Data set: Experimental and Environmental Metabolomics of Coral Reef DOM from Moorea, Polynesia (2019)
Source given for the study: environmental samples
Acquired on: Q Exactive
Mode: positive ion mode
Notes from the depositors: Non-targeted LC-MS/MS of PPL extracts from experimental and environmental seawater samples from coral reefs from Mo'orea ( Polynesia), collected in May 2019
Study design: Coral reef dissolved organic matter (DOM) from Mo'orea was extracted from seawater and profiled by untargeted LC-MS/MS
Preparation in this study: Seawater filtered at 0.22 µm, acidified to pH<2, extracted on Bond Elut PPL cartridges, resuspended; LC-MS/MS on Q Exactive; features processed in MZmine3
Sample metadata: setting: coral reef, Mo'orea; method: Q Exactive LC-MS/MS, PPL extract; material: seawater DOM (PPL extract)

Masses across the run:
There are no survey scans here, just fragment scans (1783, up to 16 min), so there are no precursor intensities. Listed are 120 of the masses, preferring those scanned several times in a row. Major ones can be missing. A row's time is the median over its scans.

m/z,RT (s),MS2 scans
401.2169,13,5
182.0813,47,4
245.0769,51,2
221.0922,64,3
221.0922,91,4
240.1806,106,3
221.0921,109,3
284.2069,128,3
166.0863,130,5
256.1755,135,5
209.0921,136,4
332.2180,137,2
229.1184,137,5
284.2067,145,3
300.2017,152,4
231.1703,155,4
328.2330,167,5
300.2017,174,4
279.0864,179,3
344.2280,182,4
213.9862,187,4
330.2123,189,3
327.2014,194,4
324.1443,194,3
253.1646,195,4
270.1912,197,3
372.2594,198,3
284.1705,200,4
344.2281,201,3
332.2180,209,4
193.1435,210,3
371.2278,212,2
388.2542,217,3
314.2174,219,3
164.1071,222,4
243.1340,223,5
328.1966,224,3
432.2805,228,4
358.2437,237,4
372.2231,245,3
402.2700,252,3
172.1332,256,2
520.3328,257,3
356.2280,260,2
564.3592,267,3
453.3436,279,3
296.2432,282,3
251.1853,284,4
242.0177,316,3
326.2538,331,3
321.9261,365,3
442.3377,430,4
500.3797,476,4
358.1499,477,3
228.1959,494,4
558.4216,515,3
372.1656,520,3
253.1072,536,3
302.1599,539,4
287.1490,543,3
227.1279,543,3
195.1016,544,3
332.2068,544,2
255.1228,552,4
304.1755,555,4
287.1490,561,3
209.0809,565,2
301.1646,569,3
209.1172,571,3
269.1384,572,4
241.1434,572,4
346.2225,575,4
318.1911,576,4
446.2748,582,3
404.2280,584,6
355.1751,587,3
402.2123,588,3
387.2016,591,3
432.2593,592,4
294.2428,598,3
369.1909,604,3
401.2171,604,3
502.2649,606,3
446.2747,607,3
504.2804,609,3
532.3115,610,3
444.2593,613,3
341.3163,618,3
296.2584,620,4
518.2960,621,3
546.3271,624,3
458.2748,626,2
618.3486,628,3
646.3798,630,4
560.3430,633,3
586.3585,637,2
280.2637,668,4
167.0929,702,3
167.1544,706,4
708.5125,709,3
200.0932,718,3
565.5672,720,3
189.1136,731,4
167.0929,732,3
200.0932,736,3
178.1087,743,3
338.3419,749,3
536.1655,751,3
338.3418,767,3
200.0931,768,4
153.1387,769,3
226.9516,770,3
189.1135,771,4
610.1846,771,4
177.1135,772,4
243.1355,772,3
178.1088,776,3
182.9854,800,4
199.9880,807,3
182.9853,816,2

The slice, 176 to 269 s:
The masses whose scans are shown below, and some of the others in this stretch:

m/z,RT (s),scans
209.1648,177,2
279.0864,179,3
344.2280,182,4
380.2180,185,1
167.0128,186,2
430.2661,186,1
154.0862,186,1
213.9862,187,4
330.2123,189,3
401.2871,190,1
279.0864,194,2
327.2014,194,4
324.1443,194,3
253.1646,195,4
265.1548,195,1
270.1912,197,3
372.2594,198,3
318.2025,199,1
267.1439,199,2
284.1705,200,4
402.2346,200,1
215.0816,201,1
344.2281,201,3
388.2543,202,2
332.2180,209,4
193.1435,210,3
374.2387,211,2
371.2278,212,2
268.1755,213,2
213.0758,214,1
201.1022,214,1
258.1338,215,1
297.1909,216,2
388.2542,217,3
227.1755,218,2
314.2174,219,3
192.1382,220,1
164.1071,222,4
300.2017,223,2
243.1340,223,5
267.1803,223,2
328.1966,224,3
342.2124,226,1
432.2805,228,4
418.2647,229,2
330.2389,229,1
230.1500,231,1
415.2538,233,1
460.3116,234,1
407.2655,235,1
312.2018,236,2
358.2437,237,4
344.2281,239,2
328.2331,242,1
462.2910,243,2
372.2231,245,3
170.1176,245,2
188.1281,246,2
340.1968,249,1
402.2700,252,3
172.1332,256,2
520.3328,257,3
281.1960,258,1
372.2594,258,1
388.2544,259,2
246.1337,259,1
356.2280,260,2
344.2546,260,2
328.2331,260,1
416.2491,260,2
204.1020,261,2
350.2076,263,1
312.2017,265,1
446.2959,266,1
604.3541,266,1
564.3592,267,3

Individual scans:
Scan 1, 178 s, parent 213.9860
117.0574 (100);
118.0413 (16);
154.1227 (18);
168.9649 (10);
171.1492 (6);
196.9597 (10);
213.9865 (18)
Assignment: Likely formula C8H8BrNO ([M+H]+, ion C8H9BrNO+).
Possible structures for C8H8BrNO [M+H]+ (probability):
  2-amino-1-(4-bromophenyl)ethanone, NCC(=O)c1ccc(Br)cc1 (8%)
  2-amino-1-(3-bromophenyl)ethanone, NCC(=O)c1cccc(Br)c1 (3%)
  something else (89%)
Peak formulas, by exact mass:
  117.0574: C8H7N+•
  118.0413: C8H6O+•
  168.9649: C7H6Br+
  196.9597: C8H6BrO+
  213.9865: C8H9BrNO+ precursor

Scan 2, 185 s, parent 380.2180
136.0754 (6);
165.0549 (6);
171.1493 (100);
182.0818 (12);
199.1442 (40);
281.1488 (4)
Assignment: Tentatively Val-Val-Tyr, CC(C)C(N)C(=O)NC(C(=O)NC(Cc1ccc(O)cc1)C(=O)O)C(C)C or a related isomer (C19H29N3O5, [M+H]+). Likely class: Polypeptides.
Peak formulas, by exact mass:
  136.0754: C8H10NO+
  165.0549: C9H9O3+
  171.1493: C9H19N2O+
  182.0818: C9H12NO3+
  199.1442: C10H19N2O2+

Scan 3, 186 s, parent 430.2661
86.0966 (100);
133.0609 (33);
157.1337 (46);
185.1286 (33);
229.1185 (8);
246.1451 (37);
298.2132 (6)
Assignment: Likely formula C19H35N5O6 ([M+H]+, ion C19H36N5O6+).
Peak formulas, by exact mass:
  86.0966: C5H12N+
  133.0609: C4H9N2O3+
  157.1337: C8H17N2O+
  185.1286: C9H17N2O2+
  229.1185: C10H17N2O4+
  246.1451: C10H20N3O4+
  298.2132: C15H28N3O3+

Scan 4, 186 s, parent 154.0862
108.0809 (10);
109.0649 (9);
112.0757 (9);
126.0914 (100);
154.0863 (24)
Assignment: Composition C8H12NO2+; not identified further.
Peak formulas, by exact mass:
  108.0809: C7H10N+
  109.0649: C7H9O+
  112.0757: C6H10NO+
  126.0914: C7H12NO+
  154.0863: C8H12NO2+ precursor

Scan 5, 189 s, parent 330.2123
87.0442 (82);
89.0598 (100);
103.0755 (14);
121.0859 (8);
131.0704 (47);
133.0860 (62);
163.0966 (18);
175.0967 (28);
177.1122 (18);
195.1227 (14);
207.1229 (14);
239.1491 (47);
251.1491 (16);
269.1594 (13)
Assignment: Likely formula C13H28O8 ([M+NH4]+, ion C13H32NO8+). Likely class: Organooxygen compounds.
Possible structures for C13H28O8 [M+NH4]+ (probability):
  OCCOCCOCCOCCOCCOCC(O)CO (6%)
  COC(O)COCCOCCOCCOCCOCCO (5%)
  something else (89%)
Peak formulas, by exact mass:
  87.0442: C4H7O2+
  89.0598: C4H9O2+
  103.0755: C5H11O2+
  121.0859: C5H13O3+
  131.0704: C6H11O3+
  133.0860: C6H13O3+
  163.0966: C7H15O4+
  175.0967: C8H15O4+
  177.1122: C8H17O4+
  195.1227: C8H19O5+
  239.1491: C10H23O6+
  251.1491: C11H23O6+
  269.1594: C11H25O7+

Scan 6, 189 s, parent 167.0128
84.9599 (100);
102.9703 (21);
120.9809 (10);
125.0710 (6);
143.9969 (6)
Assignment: Likely inorganic or metal-containing ion.

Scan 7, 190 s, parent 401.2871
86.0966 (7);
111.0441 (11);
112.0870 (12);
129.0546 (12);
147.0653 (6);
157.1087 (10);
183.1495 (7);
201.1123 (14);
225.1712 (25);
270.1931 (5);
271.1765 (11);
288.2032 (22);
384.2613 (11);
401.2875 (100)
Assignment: Tentatively Arg-Ile-Ile, CCC(C)C(NC(=O)C(NC(=O)C(N)CCCN=C(N)N)C(C)CC)C(=O)O or a related isomer (C18H36N6O4, [M+H]+). Likely class: Polypeptides.
Possible structures for C18H36N6O4 [M+H]+ (probability):
  Arg-Ile-Ile, CCC(C)C(NC(=O)C(NC(=O)C(N)CCCN=C(N)N)C(C)CC)C(=O)O (11%)
  something else (89%)
Peak formulas, by exact mass:
  86.0966: C5H12N+
  111.0441: C6H7O2+
  112.0870: C5H10N3+
  129.0546: C6H9O3+
  147.0653: C6H11O4+
  157.1087: C6H13N4O+
  183.1495: C10H19N2O+
  201.1123: C10H17O4+
  225.1712: C11H21N4O+
  270.1931: C12H24N5O2+
  271.1765: C12H23N4O3+
  288.2032: C12H26N5O3+
  384.2613: C18H34N5O4+
  401.2875: C18H37N6O4+ precursor

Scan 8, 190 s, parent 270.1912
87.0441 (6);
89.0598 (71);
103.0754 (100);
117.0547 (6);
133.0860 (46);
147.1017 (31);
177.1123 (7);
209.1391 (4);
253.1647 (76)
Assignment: [M+NH4]+ of C11H24O6: 2,5,8,11,14-Pentaoxahexadecan-16-ol, COCCOCCOCCOCCOCCO. Likely class: Organooxygen compounds.
Possible structures for C11H24O6 [M+NH4]+ (probability):
  2,5,8,11,14-Pentaoxahexadecan-16-ol, COCCOCCOCCOCCOCCO (95%)
  something else (5%)
Peak formulas, by exact mass:
  87.0441: C4H7O2+
  89.0598: C4H9O2+
  103.0754: C5H11O2+ (*CCOCCOC)
  117.0547: C5H9O3+
  133.0860: C6H13O3+
  147.1017: C7H15O3+ (*CCOCCOCCOC)
  177.1123: C8H17O4+
  209.1391: C9H21O5+
  253.1647: C11H25O6+

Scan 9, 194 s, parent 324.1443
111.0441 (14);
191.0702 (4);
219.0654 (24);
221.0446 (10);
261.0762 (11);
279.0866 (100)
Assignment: Tentative composition C16H22NO6+.
Peak formulas, by exact mass:
  111.0441: C6H7O2+
  191.0702: C11H11O3+
  219.0654: C12H11O4+
  221.0446: C11H9O5+
  261.0762: C14H13O5+
  279.0866: C14H15O6+

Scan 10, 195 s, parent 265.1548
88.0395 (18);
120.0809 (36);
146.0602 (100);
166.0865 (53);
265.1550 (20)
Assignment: Likely formula C14H20N2O3 ([M+H]+, ion C14H21N2O3+). Likely class: Carboxylic acids and derivatives.
Peak formulas, by exact mass:
  88.0395: C3H6NO2+
  120.0809: C8H10N+
  146.0602: C9H8NO+
  166.0865: C9H12NO2+
  265.1550: C14H21N2O3+ precursor

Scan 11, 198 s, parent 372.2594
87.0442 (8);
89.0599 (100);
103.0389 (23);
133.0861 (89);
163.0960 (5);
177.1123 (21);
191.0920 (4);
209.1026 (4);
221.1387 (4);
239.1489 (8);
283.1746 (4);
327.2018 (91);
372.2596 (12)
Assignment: Likely formula C16H34O8 ([M+NH4]+, ion C16H38NO8+). Likely class: Organooxygen compounds.
Peak formulas, by exact mass:
  87.0442: C4H7O2+
  89.0599: C4H9O2+
  103.0389: C4H7O3+
  133.0861: C6H13O3+
  163.0960: C7H15O4+
  177.1123: C8H17O4+
  191.0920: C8H15O5+
  239.1489: C10H23O6+
  283.1746: C12H27O7+
  327.2018: C14H31O8+
  372.2596: C16H38NO8+ precursor

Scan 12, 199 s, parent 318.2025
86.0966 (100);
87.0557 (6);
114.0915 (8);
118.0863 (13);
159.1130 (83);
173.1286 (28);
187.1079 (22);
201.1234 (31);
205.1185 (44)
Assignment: Likely formula C14H27N3O5 ([M+H]+, ion C14H28N3O5+). Likely class: Polypeptides.
Peak formulas, by exact mass:
  86.0966: C5H12N+
  87.0557: C3H7N2O+
  114.0915: C6H12NO+
  118.0863: C5H12NO2+
  159.1130: C7H15N2O2+
  173.1286: C8H17N2O2+
  187.1079: C8H15N2O3+
  201.1234: C9H17N2O3+
  205.1185: C8H17N2O4+

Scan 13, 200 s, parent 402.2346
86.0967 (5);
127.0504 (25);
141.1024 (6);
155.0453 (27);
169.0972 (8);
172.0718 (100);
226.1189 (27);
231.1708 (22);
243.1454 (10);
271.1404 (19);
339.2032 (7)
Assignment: Likely formula C17H31N5O6 ([M+H]+, ion C17H32N5O6+).
Possible structures for C17H31N5O6 [M+H]+ (probability):
  CC(C)CC(NC(=O)C(NC(=O)C(CC(N)=O)NC(=O)CN)C(C)C)C(=O)O (in silico) (9%)
  CCC(C)C(NC(=O)C(NC(=O)C(CC(N)=O)NC(=O)CN)C(C)C)C(=O)O (in silico) (3%)
  something else (88%)
Peak formulas, by exact mass:
  86.0967: C5H12N+
  127.0504: C5H7N2O2+
  141.1024: C7H13N2O+
  155.0453: C6H7N2O3+
  169.0972: C8H13N2O2+
  172.0718: C6H10N3O3+
  226.1189: C10H16N3O3+
  231.1708: C11H23N2O3+
  243.1454: C10H19N4O3+
  271.1404: C11H19N4O4+
  339.2032: C16H27N4O4+

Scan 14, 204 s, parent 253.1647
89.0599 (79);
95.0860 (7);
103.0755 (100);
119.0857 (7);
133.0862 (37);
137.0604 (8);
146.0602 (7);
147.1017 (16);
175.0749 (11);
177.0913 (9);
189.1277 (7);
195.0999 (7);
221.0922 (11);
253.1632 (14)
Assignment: This mass peaks at the same time as that of scan 8, and together they fit one molecule, C11H24O6, as [M+NH4]+ there and [M+H]+ here. [M+H]+ of C11H24O6, probably 2,5,8,11,14-Pentaoxahexadecan-16-ol, COCCOCCOCCOCCOCCO. Likely class: Organooxygen compounds.
Possible structures for C11H24O6 [M+H]+ (probability):
  2,5,8,11,14-Pentaoxahexadecan-16-ol, COCCOCCOCCOCCOCCO (77%)
  something else (23%)
Peak formulas, by exact mass:
  89.0599: C4H9O2+
  95.0860: C7H11+
  103.0755: C5H11O2+ (*CCOCCOC)
  119.0857: C9H11+
  133.0862: C6H13O3+
  137.0604: C8H9O2+
  147.1017: C7H15O3+ (*CCOCCOCCOC)
  253.1632: C11H25O6+ precursor

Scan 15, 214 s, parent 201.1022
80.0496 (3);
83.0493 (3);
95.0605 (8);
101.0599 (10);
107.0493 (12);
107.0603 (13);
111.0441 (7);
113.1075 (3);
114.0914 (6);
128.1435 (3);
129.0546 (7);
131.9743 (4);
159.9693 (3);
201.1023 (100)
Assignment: Likely formula C12H12N2O ([M+H]+, ion C12H13N2O+).

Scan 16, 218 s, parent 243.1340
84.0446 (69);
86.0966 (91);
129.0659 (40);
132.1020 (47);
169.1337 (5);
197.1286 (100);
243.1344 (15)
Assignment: Likely formula C11H18N2O4 ([M+H]+, ion C11H19N2O4+). Likely class: Carboxylic acids and derivatives.
Possible structures for C11H18N2O4 [M+H]+ (probability):
  3-(5-butan-2-yl-3,6-dioxopiperazin-2-yl)propanoic acid, CCC(C)C1NC(=O)C(CCC(=O)O)NC1=O (7%)
  PyroglutamylIsoleucine, CCC(C)C(NC(=O)C1CCC(=O)N1)C(=O)O (6%)
  Pyroglutamylleucine, CC(C)CC(NC(=O)C1CCC(=O)N1)C(=O)O (5%)
  something else (82%)
Peak formulas, by exact mass:
  84.0446: C4H6NO+
  86.0966: C5H12N+
  129.0659: C5H9N2O2+
  132.1020: C6H14NO2+
  169.1337: C9H17N2O+
  197.1286: C10H17N2O2+
  243.1344: C11H19N2O4+ precursor

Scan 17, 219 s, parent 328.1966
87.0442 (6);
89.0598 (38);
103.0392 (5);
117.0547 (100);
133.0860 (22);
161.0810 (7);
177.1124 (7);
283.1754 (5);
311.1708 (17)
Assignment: Likely formula C13H26O8 ([M+NH4]+, ion C13H30NO8+).
Possible structures for C13H26O8 [M+NH4]+ (probability):
  O=COCCOCCOCCOCCOCCOCCO (45%)
  COC(=O)COCCOCCOCCOCCOCCO (11%)
  something else (44%)
Peak formulas, by exact mass:
  87.0442: C4H7O2+
  89.0598: C4H9O2+
  103.0392: C4H7O3+
  117.0547: C5H9O3+
  133.0860: C6H13O3+
  161.0810: C7H13O4+
  177.1124: C8H17O4+
  283.1754: C12H27O7+
  311.1708: C13H27O8+

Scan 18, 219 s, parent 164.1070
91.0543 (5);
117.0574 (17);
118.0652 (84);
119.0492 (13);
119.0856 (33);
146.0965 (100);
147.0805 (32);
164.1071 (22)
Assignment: Likely formula C10H13NO ([M+H]+, ion C10H14NO+).
Possible structures for C10H13NO [M+H]+ (probability):
  2-amino-1-(4-ethylphenyl)ethanone, CCc1ccc(C(=O)CN)cc1 (6%)
  4-Methylcathinone, Cc1ccc(C(=O)C(C)N)cc1 (4%)
  2-amino-1-phenylbutan-1-one, CCC(N)C(=O)c1ccccc1 (3%)
  something else (87%)
Peak formulas, by exact mass:
  91.0543: C7H7+
  117.0574: C8H7N+•
  118.0652: C8H8N+
  119.0492: C8H7O+
  119.0856: C9H11+
  146.0965: C10H12N+
  147.0805: C10H11O+
  164.1071: C10H14NO+ precursor

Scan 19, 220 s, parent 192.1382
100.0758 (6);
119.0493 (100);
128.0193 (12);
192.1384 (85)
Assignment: Composition C12H18NO+; not identified further. Likely class: Benzene and substituted derivatives.
Peak formulas, by exact mass:
  100.0758: C5H10NO+
  119.0493: C8H7O+
  192.1384: C12H18NO+ precursor

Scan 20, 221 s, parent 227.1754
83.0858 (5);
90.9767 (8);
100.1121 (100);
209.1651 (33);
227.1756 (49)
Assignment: Composition C12H23N2O2+; not identified further.
Peak formulas, by exact mass:
  83.0858: C6H11+
  100.1121: C6H14N+
  209.1651: C12H21N2O+
  227.1756: C12H23N2O2+ precursor

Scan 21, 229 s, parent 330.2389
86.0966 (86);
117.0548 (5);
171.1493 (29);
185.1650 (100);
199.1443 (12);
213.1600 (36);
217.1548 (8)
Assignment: Tentatively Ile-Val-Val, CCC(C)C(N)C(=O)NC(C(=O)NC(C(=O)O)C(C)C)C(C)C or a related isomer (C16H31N3O4, [M+H]+). Likely class: Polypeptides.
Possible structures for C16H31N3O4 [M+H]+ (probability):
  Ile-Val-Val, CCC(C)C(N)C(=O)NC(C(=O)NC(C(=O)O)C(C)C)C(C)C (22%)
  Leu-Val-Val, CC(C)CC(N)C(=O)NC(C(=O)NC(C(=O)O)C(C)C)C(C)C (19%)
  Val-Leu-Val, CC(C)CC(NC(=O)C(N)C(C)C)C(=O)NC(C(=O)O)C(C)C (3%)
  something else (56%)
Peak formulas, by exact mass:
  86.0966: C5H12N+
  117.0548: C5H9O3+
  171.1493: C9H19N2O+
  185.1650: C10H21N2O+
  199.1443: C10H19N2O2+
  213.1600: C11H21N2O2+
  217.1548: C10H21N2O3+

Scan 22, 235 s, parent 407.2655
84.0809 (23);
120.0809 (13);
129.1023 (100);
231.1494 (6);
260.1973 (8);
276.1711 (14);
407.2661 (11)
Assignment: Tentatively Lys-Phe-Leu, CC(C)CC(NC(=O)C(Cc1ccccc1)NC(=O)C(N)CCCCN)C(=O)O or a related isomer (C21H34N4O4, [M+H]+). Likely class: Polypeptides.
Possible structures for C21H34N4O4 [M+H]+ (probability):
  Lys-Phe-Leu, CC(C)CC(NC(=O)C(Cc1ccccc1)NC(=O)C(N)CCCCN)C(=O)O (8%)
  Lys-Phe-Ile, CCC(C)C(NC(=O)C(Cc1ccccc1)NC(=O)C(N)CCCCN)C(=O)O (5%)
  something else (87%)
Peak formulas, by exact mass:
  84.0809: C5H10N+
  120.0809: C8H10N+
  129.1023: C6H13N2O+
  231.1494: C14H19N2O+
  260.1973: C12H26N3O3+
  276.1711: C15H22N3O2+
  407.2661: C21H35N4O4+ precursor

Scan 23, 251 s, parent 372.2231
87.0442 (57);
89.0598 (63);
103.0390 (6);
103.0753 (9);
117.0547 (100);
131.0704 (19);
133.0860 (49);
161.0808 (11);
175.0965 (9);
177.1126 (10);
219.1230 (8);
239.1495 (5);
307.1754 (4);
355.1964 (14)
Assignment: Likely formula C15H30O9 ([M+NH4]+, ion C15H34NO9+).
Possible structures for C15H30O9 [M+NH4]+ (probability):
  O=C(O)CCOCCOCCOCCOCCOCCOCCO (12%)
  CC(=O)OCCOCCOCCOCCOCCOCCOCO (in silico) (5%)
  CC(=O)OCOCCOCCOCCOCCOCCOCCO (in silico) (4%)
  something else (79%)
Peak formulas, by exact mass:
  87.0442: C4H7O2+
  89.0598: C4H9O2+
  103.0390: C4H7O3+
  103.0753: C5H11O2+
  117.0547: C5H9O3+
  131.0704: C6H11O3+
  133.0860: C6H13O3+
  161.0808: C7H13O4+
  175.0965: C8H15O4+
  177.1126: C8H17O4+
  239.1495: C10H23O6+
  307.1754: C14H27O7+
  355.1964: C15H31O9+

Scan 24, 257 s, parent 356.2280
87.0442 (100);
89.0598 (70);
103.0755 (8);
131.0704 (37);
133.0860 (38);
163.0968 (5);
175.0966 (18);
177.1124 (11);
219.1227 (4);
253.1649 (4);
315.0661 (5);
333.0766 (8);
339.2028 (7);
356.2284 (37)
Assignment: Likely formula C15H30O8 ([M+NH4]+, ion C15H34NO8+).
Possible structures for C15H30O8 [M+NH4]+ (probability):
  COCCOCCOCCOCCOCCOCCC(=O)OC (40%)
  COCCOCCOCCOCCOCCOCCOCC=O (4%)
  something else (56%)
Peak formulas, by exact mass:
  87.0442: C4H7O2+
  89.0598: C4H9O2+
  103.0755: C5H11O2+
  131.0704: C6H11O3+
  133.0860: C6H13O3+
  163.0968: C7H15O4+
  175.0966: C8H15O4+
  177.1124: C8H17O4+
  253.1649: C11H25O6+
  356.2284: C15H34NO8+ precursor

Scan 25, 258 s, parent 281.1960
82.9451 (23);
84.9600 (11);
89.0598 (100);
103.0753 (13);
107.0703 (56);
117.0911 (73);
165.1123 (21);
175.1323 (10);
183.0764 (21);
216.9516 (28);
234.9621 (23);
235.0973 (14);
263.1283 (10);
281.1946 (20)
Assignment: Likely formula C13H28O6 ([M+H]+, ion C13H29O6+). Likely class: Organooxygen compounds.
Possible structures for C13H28O6 [M+H]+ (probability):
  CC(CO)OCC(C)OCC(C)OCCOCCO (in silico) (8%)
  CC(O)COC(C)COC(C)COCCOCCO (in silico) (3%)
  something else (89%)
Peak formulas, by exact mass:
  89.0598: C4H9O2+
  103.0753: C5H11O2+
  107.0703: C4H11O3+
  117.0911: C6H13O2+
  165.1123: C7H17O4+
  175.1323: C9H19O3+
  281.1946: C13H29O6+ precursor

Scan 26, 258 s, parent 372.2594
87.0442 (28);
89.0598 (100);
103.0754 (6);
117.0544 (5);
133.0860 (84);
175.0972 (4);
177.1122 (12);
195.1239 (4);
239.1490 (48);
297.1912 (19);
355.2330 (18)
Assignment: Likely formula C16H34O8 ([M+NH4]+, ion C16H38NO8+). Likely class: Organooxygen compounds.
Possible structures for C16H34O8 [M+NH4]+ (probability):
  CC(CO)OCC(C)OCCOCCOCCOCCOCCO (in silico) (10%)
  CC(O)COC(C)COCCOCCOCCOCCOCCO (in silico) (6%)
  something else (84%)
Peak formulas, by exact mass:
  87.0442: C4H7O2+
  89.0598: C4H9O2+
  103.0754: C5H11O2+
  117.0544: C5H9O3+
  133.0860: C6H13O3+
  175.0972: C8H15O4+
  177.1122: C8H17O4+
  195.1239: C8H19O5+
  239.1490: C10H23O6+
  297.1912: C13H29O7+
  355.2330: C16H35O8+

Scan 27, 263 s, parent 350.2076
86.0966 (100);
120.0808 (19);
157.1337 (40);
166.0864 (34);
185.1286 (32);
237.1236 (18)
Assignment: Likely Ile-Ala-Phe, CCC(C)C(N)C(=O)NC(C)C(=O)NC(Cc1ccccc1)C(=O)O or a close isomer (C18H27N3O4, [M+H]+). Likely class: Polypeptides.
Peak formulas, by exact mass:
  86.0966: C5H12N+
  120.0808: C8H10N+
  157.1337: C8H17N2O+
  166.0864: C9H12NO2+
  185.1286: C9H17N2O2+
  237.1236: C12H17N2O3+

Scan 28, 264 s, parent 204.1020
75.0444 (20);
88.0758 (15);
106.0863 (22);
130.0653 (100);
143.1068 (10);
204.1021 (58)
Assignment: Composition C12H14NO2+; not identified further.
Peak formulas, by exact mass:
  75.0444: C3H7O2+
  88.0758: C4H10NO+
  130.0653: C9H8N+
  204.1021: C12H14NO2+ precursor

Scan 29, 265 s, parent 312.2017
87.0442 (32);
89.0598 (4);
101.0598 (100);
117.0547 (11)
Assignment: Likely formula C13H26O7 ([M+NH4]+, ion C13H30NO7+).
Peak formulas, by exact mass:
  87.0442: C4H7O2+
  89.0598: C4H9O2+
  101.0598: C5H9O2+
  117.0547: C5H9O3+

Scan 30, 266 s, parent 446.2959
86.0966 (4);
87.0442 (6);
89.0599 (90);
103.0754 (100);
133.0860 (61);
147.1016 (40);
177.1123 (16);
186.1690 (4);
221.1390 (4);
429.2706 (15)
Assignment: Likely formula C19H40O10 ([M+NH4]+, ion C19H44NO10+). Likely class: Organooxygen compounds.
Possible structures for C19H40O10 [M+NH4]+ (probability):
  nonaethylene glycol monomethyl ether, COCCOCCOCCOCCOCCOCCOCCOCCOCCO (50%)
  something else (50%)
Peak formulas, by exact mass:
  87.0442: C4H7O2+
  89.0599: C4H9O2+
  103.0754: C5H11O2+
  133.0860: C6H13O3+
  147.1016: C7H15O3+
  177.1123: C8H17O4+
  221.1390: C10H21O5+
  429.2706: C19H41O10+

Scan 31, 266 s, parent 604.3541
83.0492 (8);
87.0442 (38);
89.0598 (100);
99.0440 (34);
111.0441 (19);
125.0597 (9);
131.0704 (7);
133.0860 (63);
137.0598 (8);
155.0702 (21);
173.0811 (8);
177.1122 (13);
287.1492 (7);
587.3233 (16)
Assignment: Likely formula C26H50O14 ([M+NH4]+, ion C26H54NO14+).
Peak formulas, by exact mass:
  83.0492: C5H7O+
  87.0442: C4H7O2+
  89.0598: C4H9O2+
  99.0440: C5H7O2+
  111.0441: C6H7O2+
  125.0597: C7H9O2+
  131.0704: C6H11O3+
  133.0860: C6H13O3+
  137.0598: C8H9O2+
  155.0702: C8H11O3+
  173.0811: C8H13O4+
  177.1122: C8H17O4+
  287.1492: C14H23O6+

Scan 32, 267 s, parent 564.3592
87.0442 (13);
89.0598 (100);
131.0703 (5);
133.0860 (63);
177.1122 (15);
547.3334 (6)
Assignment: Level 2: dodecaethylene glycol | C24H50O13 | [M+NH4]+ | OCCOCCOCCOCCOCCOCCOCCOCCOCCOCCOCCOCCO. Compound class: Organic oxygen compounds > Organooxygen compounds.
Peak formulas, by exact mass:
  87.0442: C4H7O2+
  89.0598: C4H9O2+ (*CCOCCO)
  131.0703: C6H11O3+
  133.0860: C6H13O3+ (*CCOCCOCCO)
  177.1122: C8H17O4+ (*CCOCCOCCOCCO)
  547.3334: C24H51O13+

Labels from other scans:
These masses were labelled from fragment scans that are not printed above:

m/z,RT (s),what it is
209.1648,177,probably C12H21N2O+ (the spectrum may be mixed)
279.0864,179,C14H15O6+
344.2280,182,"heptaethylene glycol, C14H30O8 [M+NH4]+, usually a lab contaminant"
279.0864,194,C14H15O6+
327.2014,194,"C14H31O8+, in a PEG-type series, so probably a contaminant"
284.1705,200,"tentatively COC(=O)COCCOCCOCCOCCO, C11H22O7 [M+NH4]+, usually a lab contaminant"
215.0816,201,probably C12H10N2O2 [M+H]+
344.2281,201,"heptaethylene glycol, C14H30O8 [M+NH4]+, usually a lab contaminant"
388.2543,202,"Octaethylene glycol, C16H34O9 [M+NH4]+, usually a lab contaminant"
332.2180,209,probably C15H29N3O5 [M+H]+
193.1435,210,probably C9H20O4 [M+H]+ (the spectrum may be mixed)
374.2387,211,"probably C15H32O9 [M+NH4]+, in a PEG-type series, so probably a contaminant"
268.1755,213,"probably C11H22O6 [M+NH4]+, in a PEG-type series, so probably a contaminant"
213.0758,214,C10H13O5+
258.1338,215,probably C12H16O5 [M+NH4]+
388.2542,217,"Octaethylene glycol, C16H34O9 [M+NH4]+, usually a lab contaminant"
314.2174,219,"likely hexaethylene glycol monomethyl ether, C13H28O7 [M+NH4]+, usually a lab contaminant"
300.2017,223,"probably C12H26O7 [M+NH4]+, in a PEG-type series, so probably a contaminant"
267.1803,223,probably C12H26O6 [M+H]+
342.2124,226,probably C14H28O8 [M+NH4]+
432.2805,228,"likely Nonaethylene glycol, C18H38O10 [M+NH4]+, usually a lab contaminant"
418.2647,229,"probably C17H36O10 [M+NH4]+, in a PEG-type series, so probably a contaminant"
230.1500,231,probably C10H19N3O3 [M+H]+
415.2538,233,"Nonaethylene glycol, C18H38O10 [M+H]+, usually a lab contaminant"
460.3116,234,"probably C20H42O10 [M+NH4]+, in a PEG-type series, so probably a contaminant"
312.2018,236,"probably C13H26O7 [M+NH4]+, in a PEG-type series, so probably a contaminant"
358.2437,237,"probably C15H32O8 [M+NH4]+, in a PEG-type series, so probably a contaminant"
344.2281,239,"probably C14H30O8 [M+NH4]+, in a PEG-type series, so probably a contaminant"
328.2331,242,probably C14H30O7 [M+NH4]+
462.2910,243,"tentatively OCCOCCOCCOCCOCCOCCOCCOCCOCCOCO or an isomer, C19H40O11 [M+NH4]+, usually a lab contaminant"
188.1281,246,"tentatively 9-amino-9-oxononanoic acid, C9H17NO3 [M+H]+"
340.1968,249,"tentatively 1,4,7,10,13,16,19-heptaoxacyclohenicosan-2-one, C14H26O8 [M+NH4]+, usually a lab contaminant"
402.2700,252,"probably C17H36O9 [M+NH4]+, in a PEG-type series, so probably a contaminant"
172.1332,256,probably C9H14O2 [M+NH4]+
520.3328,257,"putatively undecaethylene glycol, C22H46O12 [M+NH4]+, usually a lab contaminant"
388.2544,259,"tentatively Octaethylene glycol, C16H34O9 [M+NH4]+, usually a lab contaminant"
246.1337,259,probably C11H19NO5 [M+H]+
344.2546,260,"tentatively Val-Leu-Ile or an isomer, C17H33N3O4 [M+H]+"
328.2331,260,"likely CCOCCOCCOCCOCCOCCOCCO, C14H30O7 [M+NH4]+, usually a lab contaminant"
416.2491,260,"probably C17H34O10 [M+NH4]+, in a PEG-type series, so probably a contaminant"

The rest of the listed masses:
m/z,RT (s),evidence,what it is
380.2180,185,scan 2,"tentatively Val-Val-Tyr or an isomer, C19H29N3O5 [M+H]+"
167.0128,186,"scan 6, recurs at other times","probably an inorganic or metal-containing ion (perhaps background, or a peak's tail)"
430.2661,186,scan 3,probably C19H35N5O6 [M+H]+
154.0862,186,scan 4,C8H12NO2+
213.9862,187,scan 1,probably C8H8BrNO [M+H]+
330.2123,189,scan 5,"probably C13H28O8 [M+NH4]+, in a PEG-type series, so probably a contaminant"
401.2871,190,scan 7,"tentatively Arg-Ile-Ile or an isomer, C18H36N6O4 [M+H]+"
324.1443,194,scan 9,tentatively C16H22NO6+
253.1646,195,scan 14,"likely 2,5,8,11,14-Pentaoxahexadecan-16-ol, C11H24O6 [M+H]+, usually a lab contaminant"
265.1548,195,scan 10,probably C14H20N2O3 [M+H]+
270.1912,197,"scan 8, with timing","probably [M+NH4]+ of the molecule that gives 253.1646 (likely 2,5,8,11,14-Pentaoxahexadecan-16-ol), usually a lab contaminant"
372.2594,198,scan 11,"probably C16H34O8 [M+NH4]+, in a PEG-type series, so probably a contaminant"
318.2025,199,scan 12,probably C14H27N3O5 [M+H]+
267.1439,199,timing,"probably [M+H]+ of the molecule that gives 284.1705 (tentatively COC(=O)COCCOCCOCCOCCO), usually a lab contaminant"
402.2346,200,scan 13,probably C17H31N5O6 [M+H]+
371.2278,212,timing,"probably [M+H]+ of the molecule that gives 388.2542 (Octaethylene glycol), usually a lab contaminant"
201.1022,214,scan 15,probably C12H12N2O [M+H]+
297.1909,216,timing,"probably [M+H]+ of the molecule that gives 314.2174 (likely hexaethylene glycol monomethyl ether), usually a lab contaminant"
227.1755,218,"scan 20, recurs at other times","C12H23N2O2+ (perhaps background, or a peak's tail)"
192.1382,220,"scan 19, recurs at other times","C12H18NO+ (perhaps background, or a peak's tail)"
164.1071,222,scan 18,probably C10H13NO [M+H]+
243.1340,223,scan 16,probably C11H18N2O4 [M+H]+
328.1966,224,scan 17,"probably C13H26O8 [M+NH4]+, in a PEG-type series, so probably a contaminant"
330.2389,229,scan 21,"tentatively Ile-Val-Val or an isomer, C16H31N3O4 [M+H]+"
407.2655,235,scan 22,"tentatively Lys-Phe-Leu or an isomer, C21H34N4O4 [M+H]+"
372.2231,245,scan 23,"probably C15H30O9 [M+NH4]+, in a PEG-type series, so probably a contaminant"
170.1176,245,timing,probably [M+H-H2O]+ of the molecule that gives 188.1281 (tentatively 9-amino-9-oxononanoic acid)
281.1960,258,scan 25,probably C13H28O6 [M+H]+
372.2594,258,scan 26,probably C16H34O8 [M+NH4]+
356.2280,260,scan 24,"probably C15H30O8 [M+NH4]+, in a PEG-type series, so probably a contaminant"
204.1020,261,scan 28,C12H14NO2+
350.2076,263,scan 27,"likely Ile-Ala-Phe or an isomer, C18H27N3O4 [M+H]+"
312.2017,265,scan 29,"probably C13H26O7 [M+NH4]+, in a PEG-type series, so probably a contaminant"
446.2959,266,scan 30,"probably C19H40O10 [M+NH4]+, in a PEG-type series, so probably a contaminant"
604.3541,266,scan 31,probably C26H50O14 [M+NH4]+
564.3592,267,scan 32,"putatively dodecaethylene glycol, C24H50O13 [M+NH4]+, usually a lab contaminant"

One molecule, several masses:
- At 195 s, 2 masses probably come from one molecule, likely 2,5,8,11,14-Pentaoxahexadecan-16-ol (C11H24O6), usually a lab contaminant: 253.1646 [M+H]+ and 270.1912 [M+NH4]+.
- At 200 s, 2 masses probably come from one molecule, tentatively COC(=O)COCCOCCOCCOCCO (C11H22O7), usually a lab contaminant: 284.1705 [M+NH4]+ and 267.1439 [M+H]+.
- At 217 s, 2 masses probably come from one molecule, Octaethylene glycol (C16H34O9), usually a lab contaminant: 388.2542 [M+NH4]+ and 371.2278 [M+H]+.
- At 219 s, 2 masses probably come from one molecule, likely hexaethylene glycol monomethyl ether (C13H28O7), usually a lab contaminant: 314.2174 [M+NH4]+ and 297.1909 [M+H]+.
- At 246 s, 2 masses probably come from one molecule, tentatively 9-amino-9-oxononanoic acid (C9H17NO3): 188.1281 [M+H]+ and 170.1176 [M+H-H2O]+.